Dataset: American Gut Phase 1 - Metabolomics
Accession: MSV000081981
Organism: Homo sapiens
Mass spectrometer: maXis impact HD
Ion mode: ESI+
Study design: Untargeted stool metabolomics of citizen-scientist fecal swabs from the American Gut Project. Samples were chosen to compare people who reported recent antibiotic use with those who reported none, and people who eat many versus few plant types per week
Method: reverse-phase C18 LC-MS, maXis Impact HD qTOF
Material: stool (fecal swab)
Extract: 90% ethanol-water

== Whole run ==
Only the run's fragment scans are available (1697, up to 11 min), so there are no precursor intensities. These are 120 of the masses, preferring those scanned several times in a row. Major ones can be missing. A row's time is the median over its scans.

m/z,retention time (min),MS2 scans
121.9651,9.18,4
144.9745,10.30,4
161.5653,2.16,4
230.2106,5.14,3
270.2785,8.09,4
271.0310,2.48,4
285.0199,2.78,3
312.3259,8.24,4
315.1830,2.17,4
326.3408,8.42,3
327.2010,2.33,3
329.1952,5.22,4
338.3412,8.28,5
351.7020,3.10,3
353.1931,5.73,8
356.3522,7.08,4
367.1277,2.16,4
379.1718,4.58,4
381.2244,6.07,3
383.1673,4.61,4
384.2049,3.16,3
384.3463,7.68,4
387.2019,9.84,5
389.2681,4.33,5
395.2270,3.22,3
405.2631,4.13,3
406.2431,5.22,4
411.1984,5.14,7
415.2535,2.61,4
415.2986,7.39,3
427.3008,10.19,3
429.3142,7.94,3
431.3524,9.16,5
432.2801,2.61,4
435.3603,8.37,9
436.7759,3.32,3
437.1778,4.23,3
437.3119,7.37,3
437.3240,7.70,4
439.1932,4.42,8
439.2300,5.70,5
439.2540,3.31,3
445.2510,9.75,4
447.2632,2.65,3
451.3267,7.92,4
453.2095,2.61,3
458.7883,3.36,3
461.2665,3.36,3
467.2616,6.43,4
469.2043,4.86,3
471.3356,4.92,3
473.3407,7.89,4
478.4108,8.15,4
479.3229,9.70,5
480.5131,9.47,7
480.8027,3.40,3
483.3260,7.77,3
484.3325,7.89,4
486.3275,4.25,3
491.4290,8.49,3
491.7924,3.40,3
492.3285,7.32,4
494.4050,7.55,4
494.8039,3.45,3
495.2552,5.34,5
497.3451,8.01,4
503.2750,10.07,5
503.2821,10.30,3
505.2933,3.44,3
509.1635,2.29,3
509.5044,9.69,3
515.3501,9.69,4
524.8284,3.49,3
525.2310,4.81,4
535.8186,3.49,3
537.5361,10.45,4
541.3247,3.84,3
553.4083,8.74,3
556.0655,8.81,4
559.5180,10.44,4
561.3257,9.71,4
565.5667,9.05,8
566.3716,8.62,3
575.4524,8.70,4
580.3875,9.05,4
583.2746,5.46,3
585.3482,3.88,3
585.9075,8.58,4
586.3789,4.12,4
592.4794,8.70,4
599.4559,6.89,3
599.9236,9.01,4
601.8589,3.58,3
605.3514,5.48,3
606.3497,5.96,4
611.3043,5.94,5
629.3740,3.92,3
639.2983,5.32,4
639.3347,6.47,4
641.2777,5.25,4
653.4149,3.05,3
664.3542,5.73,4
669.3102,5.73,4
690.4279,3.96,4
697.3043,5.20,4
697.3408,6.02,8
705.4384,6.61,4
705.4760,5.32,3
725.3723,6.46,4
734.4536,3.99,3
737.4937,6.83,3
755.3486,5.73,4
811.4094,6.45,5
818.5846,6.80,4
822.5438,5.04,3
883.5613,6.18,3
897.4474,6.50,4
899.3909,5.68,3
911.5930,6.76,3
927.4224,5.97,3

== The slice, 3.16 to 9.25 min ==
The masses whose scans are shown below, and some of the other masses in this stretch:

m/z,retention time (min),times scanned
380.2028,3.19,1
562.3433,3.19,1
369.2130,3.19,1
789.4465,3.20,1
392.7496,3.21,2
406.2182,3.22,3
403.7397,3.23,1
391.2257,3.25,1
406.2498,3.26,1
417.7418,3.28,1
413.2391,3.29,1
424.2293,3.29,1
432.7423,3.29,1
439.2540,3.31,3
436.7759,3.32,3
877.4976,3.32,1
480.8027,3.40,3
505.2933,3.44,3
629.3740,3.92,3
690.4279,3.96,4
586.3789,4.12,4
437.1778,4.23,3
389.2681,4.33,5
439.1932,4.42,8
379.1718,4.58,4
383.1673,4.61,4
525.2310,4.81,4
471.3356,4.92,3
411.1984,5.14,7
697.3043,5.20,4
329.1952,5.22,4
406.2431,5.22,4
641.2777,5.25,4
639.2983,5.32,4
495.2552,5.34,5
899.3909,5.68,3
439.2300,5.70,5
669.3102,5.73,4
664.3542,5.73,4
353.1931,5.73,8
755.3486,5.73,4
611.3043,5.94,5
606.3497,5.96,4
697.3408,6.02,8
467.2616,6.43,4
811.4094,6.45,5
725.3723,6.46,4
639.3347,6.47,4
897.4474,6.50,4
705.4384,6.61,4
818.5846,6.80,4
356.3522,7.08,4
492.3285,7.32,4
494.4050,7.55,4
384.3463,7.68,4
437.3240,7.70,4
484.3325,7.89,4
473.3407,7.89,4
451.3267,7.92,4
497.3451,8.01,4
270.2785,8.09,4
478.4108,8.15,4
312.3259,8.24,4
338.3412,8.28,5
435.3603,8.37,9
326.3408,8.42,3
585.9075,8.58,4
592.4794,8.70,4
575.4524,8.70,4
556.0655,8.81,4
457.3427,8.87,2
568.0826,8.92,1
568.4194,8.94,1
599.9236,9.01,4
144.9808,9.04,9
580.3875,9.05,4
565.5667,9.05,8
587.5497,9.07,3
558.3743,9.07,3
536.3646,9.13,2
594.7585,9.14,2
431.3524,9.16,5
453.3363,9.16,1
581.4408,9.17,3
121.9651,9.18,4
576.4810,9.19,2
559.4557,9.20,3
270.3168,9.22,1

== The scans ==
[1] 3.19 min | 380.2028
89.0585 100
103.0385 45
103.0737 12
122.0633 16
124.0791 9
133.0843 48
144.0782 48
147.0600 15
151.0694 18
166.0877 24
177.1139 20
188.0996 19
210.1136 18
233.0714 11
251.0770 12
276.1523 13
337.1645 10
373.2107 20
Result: Small ions: 103.0385 C4H7O3+, 89.0585 C4H9O2+. Often a marker: 89.0585 (polyethylene glycol unit); isomers are possible. No formula scored well. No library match.

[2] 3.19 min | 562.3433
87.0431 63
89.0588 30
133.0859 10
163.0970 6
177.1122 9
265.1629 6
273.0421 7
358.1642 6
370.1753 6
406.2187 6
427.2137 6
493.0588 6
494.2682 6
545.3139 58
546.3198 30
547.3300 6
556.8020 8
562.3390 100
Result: C24H52NO13+; most likely C24H48O13 as [M+NH4]+. No structure assigned. This scan alone may not settle the call.
Candidates for C24H48O13 [M+NH4]+, with the chance of each:
- CC(=O)OCCOCCOCCOCCOCCOCCOCCOCCOCCOCCOCCO (in silico) (19%)
- other (81%)
Annotated peaks:
- 87.0431 = C4H7O2+
- 89.0588 = C4H9O2+
- 133.0859 = C6H13O3+
- 163.0970 = C7H15O4+
- 177.1122 = C8H17O4+
- 265.1629 = C12H25O6+
- 545.3139 = C24H49O13+
- 562.3390 = C24H52NO13+ (precursor)

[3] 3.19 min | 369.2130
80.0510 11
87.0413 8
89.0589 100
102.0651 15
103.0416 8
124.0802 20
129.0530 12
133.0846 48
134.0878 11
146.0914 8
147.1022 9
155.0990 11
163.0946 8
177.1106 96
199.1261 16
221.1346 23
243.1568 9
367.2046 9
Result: Reads as magnesium adduct ion (MgC15H36NO5Cl+).

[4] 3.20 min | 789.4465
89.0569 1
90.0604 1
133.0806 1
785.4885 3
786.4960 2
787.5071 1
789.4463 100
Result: Ion formula probably C34H70NaO18+. This ion alone may not settle the call.

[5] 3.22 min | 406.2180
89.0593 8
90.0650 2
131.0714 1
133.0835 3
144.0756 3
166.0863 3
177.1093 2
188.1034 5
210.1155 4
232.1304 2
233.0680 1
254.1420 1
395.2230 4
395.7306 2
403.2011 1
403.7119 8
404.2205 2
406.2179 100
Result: Reads as magnesium adduct ion (MgC16H35N4O4Cl+).

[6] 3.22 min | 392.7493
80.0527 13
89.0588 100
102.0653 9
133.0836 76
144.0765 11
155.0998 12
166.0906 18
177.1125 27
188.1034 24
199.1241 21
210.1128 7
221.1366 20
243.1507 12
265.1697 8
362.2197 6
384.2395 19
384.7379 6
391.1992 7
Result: Small ions: 102.0653 C3H8N3O+, 89.0588 C4H9O2+. Often a marker: 89.0588 (polyethylene glycol unit); isomers are possible. No formula scored well. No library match.

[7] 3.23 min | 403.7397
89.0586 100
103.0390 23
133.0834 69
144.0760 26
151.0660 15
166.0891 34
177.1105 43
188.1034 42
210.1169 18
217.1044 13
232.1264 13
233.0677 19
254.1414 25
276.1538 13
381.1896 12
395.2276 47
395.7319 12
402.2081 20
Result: Small ions: 144.0760 C5H10N3O2+, 103.0390 C4H7O3+, 89.0586 C4H9O2+. Often a marker: 89.0586 (polyethylene glycol unit); isomers are possible. No formula scored well. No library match.

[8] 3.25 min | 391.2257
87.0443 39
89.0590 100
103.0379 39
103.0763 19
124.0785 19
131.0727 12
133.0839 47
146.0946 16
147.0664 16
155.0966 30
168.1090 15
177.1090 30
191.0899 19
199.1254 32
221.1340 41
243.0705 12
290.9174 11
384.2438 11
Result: Reads as magnesium adduct ion (MgC14H36N2O7Na+).

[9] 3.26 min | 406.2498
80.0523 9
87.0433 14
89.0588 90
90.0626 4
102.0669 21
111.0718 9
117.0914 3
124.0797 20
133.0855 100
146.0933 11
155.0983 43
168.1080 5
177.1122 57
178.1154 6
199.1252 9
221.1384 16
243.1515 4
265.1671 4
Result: Small ions: 89.0588 C4H9O2+, 87.0433 C4H7O2+. Often a marker: 89.0588 (polyethylene glycol unit); isomers are possible. No formula scored well. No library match.

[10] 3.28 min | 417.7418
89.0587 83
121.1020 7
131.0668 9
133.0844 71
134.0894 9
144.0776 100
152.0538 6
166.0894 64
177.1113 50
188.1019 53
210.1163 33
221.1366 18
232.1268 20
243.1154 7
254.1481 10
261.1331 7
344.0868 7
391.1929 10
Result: Small ions: 121.1020 C9H13+, 89.0587 C4H9O2+. Often a marker: 89.0587 (polyethylene glycol unit); isomers are possible. No formula scored well. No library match.

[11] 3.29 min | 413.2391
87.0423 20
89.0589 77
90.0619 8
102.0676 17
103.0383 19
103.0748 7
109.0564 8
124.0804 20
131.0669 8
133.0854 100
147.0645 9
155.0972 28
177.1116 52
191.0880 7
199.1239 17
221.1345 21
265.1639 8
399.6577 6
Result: Reads as magnesium adduct ion (MgC15H39N3O6S+).

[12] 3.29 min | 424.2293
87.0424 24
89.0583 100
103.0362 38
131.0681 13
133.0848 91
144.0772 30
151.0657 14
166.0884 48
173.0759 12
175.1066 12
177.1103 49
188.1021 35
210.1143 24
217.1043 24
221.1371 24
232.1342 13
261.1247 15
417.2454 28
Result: Reads as magnesium adduct ion (MgC16H37N4O5Cl+).

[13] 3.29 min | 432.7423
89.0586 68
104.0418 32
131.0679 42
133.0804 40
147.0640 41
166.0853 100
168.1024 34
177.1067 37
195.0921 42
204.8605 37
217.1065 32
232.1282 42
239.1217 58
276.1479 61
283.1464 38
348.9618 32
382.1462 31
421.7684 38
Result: Small ions: 168.1024 C9H14NO2+, 89.0586 C4H9O2+. Often a marker: 89.0586 (polyethylene glycol unit); isomers are possible. No formula scored well. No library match.

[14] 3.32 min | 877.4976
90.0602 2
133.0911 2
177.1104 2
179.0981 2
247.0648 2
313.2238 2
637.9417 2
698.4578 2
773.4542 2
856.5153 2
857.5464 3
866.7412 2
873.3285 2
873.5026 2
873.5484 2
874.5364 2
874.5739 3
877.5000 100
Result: Ion formula probably C38H78NaO20+. This ion alone may not settle the call.

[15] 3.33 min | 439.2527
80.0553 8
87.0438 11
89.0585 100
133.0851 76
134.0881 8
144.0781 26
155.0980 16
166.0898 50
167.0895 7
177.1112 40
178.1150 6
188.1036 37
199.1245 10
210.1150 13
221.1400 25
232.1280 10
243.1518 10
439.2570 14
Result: Ion formula probably C20H39O10+. This ion alone may not settle the call.

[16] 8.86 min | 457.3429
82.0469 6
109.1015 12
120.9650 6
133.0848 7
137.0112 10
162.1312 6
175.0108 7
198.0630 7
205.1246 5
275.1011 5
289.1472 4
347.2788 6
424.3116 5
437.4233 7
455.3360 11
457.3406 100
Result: Ion formula probably C28H45N2O3+. This scan alone may not settle the call.

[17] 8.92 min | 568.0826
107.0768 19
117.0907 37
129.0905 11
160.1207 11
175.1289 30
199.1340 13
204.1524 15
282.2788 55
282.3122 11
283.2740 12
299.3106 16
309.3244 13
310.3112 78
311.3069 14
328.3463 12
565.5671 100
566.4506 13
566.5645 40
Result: No formula scored well. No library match.

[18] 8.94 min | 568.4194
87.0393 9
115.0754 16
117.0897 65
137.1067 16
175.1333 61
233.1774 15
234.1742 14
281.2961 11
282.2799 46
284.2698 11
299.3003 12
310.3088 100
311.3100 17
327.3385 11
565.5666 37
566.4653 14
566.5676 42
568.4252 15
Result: Small ions: 137.1067 C8H13N2+, 115.0754 C6H11O2+. No formula scored well. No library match.

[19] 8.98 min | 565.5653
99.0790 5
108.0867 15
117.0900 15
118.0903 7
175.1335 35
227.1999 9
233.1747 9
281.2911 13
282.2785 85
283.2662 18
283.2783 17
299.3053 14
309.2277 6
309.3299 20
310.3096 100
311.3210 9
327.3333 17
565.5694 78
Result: [M+H]+ of C36H72N2O2; probably N-[2-(hexadecanoylamino)ethyl]octadecanamide, CCCCCCCCCCCCCCCCCC(=O)NCCNC(=O)CCCCCCCCCCCCCCC or a near isomer. Class: Fatty Acyls.
Annotated peaks:
- 117.0900 = C6H13O2+
- 227.1999 = C14H27O2+
- 282.2785 = C18H36NO+
- 299.3053 = C18H39N2O+
- 310.3096 = C20H40NO+
- 565.5694 = C36H73N2O2+ (precursor)

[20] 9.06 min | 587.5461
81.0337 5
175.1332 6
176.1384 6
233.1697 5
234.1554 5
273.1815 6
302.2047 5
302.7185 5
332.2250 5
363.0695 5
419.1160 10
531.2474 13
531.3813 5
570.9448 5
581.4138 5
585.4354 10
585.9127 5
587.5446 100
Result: Appears at about the same time as scan 19, and the two masses fit one molecule, C36H72N2O2, as [M+H]+ there and [M+Na]+ here. The ion is then C36H72N2NaO2+.

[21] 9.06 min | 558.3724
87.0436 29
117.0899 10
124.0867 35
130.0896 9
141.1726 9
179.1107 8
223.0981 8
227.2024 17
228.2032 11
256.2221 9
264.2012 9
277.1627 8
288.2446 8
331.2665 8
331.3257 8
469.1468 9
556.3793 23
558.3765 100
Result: Small ions: 87.0436 C4H7O2+. No formula scored well. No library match.

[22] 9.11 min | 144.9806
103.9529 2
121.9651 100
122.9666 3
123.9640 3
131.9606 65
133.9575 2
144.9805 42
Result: Reads as inorganic or metal-containing ion.

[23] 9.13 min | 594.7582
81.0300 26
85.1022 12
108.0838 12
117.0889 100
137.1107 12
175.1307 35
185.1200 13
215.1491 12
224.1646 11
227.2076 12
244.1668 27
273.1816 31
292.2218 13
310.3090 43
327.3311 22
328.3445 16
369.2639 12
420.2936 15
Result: No formula scored well. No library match.

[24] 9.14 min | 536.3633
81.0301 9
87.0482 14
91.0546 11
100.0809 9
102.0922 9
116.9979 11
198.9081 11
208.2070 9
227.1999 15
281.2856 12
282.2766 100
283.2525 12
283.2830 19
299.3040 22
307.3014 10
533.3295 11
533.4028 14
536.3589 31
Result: Small ions: 91.0546 C7H7+. No formula scored well. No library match.

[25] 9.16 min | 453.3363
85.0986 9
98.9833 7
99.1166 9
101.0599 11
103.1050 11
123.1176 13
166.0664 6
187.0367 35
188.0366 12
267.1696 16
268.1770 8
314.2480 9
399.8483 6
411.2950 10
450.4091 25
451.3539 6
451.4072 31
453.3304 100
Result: Small ions: 123.1176 C9H15+, 101.0599 C5H9O2+, 99.1166 C7H15+. No formula scored well. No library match.

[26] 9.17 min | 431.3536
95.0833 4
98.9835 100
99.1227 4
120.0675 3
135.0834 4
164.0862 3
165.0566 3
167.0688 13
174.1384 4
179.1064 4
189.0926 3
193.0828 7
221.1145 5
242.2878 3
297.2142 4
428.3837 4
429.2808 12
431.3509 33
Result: Ion formula probably C28H47O3+. This scan alone may not settle the call. Some main peaks are unassigned, so the spectrum may be mixed.

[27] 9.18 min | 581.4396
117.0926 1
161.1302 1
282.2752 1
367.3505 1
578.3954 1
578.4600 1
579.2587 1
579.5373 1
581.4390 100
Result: Ion formula probably C32H62NaO7+. This ion alone may not settle the call.

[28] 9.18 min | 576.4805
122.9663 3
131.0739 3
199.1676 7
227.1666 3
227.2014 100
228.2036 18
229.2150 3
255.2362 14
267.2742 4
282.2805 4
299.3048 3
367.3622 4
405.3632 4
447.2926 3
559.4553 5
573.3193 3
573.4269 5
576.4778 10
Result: Ion formula probably C32H66NO7+. This ion alone may not settle the call.
Annotated peaks:
- 199.1676 = C12H23O2+
- 227.2014 = C14H27O2+
- 559.4553 = C32H63O7+
- 576.4778 = C32H66NO7+ (precursor)

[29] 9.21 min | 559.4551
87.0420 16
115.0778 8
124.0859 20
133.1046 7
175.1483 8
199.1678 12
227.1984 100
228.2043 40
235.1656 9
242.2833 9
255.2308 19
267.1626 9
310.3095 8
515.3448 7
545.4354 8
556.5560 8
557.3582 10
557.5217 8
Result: Ion formula probably C32H63O7+. This scan alone may not settle the call.

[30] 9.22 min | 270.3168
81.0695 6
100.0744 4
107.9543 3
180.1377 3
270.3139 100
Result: Ion formula probably C18H40N+. This scan alone may not settle the call.

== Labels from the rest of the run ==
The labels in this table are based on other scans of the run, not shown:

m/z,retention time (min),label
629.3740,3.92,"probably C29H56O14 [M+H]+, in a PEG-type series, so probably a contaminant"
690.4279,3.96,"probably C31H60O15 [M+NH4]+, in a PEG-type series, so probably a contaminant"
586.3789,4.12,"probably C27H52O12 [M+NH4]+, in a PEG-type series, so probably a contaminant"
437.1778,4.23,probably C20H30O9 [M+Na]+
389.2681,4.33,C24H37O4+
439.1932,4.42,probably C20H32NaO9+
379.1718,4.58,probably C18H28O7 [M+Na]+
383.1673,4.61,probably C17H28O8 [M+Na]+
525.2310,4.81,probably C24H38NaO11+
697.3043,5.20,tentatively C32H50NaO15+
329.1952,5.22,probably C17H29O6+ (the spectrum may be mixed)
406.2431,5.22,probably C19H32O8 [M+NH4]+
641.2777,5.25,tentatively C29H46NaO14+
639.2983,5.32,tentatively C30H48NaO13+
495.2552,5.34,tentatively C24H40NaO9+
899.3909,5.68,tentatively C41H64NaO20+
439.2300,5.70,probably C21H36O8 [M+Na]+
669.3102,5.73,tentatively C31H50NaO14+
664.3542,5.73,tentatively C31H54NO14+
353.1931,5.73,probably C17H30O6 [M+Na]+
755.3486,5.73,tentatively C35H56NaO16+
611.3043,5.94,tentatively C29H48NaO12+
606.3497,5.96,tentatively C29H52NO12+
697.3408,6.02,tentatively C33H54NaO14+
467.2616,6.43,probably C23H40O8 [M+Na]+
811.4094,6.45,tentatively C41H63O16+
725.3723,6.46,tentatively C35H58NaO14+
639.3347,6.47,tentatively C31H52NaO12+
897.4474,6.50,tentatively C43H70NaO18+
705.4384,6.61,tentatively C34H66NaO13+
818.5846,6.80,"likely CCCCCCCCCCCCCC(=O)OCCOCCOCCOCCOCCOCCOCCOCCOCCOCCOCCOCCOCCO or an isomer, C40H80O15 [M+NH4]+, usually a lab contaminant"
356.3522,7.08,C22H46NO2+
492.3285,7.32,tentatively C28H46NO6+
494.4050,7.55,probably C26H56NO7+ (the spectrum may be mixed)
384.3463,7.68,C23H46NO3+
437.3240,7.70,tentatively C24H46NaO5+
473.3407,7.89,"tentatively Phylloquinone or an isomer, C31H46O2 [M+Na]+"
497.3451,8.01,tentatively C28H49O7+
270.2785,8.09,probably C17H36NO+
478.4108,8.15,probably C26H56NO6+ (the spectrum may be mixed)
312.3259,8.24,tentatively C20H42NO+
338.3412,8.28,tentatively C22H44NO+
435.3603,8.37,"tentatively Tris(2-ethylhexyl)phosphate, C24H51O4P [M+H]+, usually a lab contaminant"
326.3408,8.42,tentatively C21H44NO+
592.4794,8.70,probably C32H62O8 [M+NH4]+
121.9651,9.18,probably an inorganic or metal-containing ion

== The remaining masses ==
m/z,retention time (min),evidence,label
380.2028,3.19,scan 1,unknown
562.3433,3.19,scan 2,probably C24H48O13 [M+NH4]+
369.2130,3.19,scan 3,"probably a magnesium adduct ion, in a PEG-type series, so probably a contaminant"
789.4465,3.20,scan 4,tentatively C34H70NaO18+
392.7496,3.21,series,"likely an ethoxylated polymer, in a series with steps of C2H4O"
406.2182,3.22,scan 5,probably a magnesium adduct ion
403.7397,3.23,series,"likely an ethoxylated polymer, in a series with steps of C2H4O"
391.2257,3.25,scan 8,"probably a magnesium adduct ion, in a PEG-type series, so probably a contaminant"
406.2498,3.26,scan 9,unknown
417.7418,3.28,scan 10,unknown
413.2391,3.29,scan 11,"probably a magnesium adduct ion, in a PEG-type series, so probably a contaminant"
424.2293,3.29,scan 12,probably a magnesium adduct ion
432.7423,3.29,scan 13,unknown
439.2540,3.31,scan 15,"tentatively C20H39O10+, in a PEG-type series, so probably a contaminant"
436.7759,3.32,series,"likely an ethoxylated polymer, in a series with steps of C2H4O"
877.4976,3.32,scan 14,tentatively C38H78NaO20+
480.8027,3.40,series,"likely an ethoxylated polymer, in a series with steps of C2H4O"
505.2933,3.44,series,"likely an ethoxylated polymer, in a series with steps of C2H4O"
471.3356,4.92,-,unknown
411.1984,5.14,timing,probably [M+Na]+ of the molecule that gives 406.2431 (C19H32O8)
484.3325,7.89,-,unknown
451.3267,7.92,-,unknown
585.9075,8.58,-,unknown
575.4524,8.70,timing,probably [M+H]+ of the molecule that gives 592.4794 (C32H62O8)
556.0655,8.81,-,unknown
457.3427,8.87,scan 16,tentatively C28H45N2O3+
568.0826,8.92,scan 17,unknown
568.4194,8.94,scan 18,unknown
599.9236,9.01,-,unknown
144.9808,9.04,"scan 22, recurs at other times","probably an inorganic or metal-containing ion (perhaps background, or a peak's tail)"
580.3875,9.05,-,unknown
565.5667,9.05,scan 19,"likely N-[2-(hexadecanoylamino)ethyl]octadecanamide or an isomer, C36H72N2O2 [M+H]+, usually a lab contaminant"
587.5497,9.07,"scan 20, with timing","probably [M+Na]+ of the molecule that gives 565.5667 (likely N-[2-(hexadecanoylamino)ethyl]octadecanamide or an isomer), usually a lab contaminant"
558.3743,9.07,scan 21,unknown
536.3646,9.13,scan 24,unknown
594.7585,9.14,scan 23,unknown
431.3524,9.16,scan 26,tentatively C28H47O3+ (the spectrum may be mixed)
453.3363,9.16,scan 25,unknown
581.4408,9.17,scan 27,tentatively C32H62NaO7+
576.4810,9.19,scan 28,tentatively C32H66NO7+
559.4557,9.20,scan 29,tentatively C32H63O7+
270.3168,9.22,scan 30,tentatively C18H40N+

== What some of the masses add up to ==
- At 5.22 min, 2 masses probably come from one molecule, C19H32O8: 406.2431 [M+NH4]+ and 411.1984 [M+Na]+.
- At 8.70 min, 2 masses probably come from one molecule, C32H62O8: 592.4794 [M+NH4]+ and 575.4524 [M+H]+.
- At 9.05 min, 2 masses probably come from one molecule, likely N-[2-(hexadecanoylamino)ethyl]octadecanamide or an isomer (C36H72N2O2), usually a lab contaminant: 565.5667 [M+H]+ and 587.5497 [M+Na]+.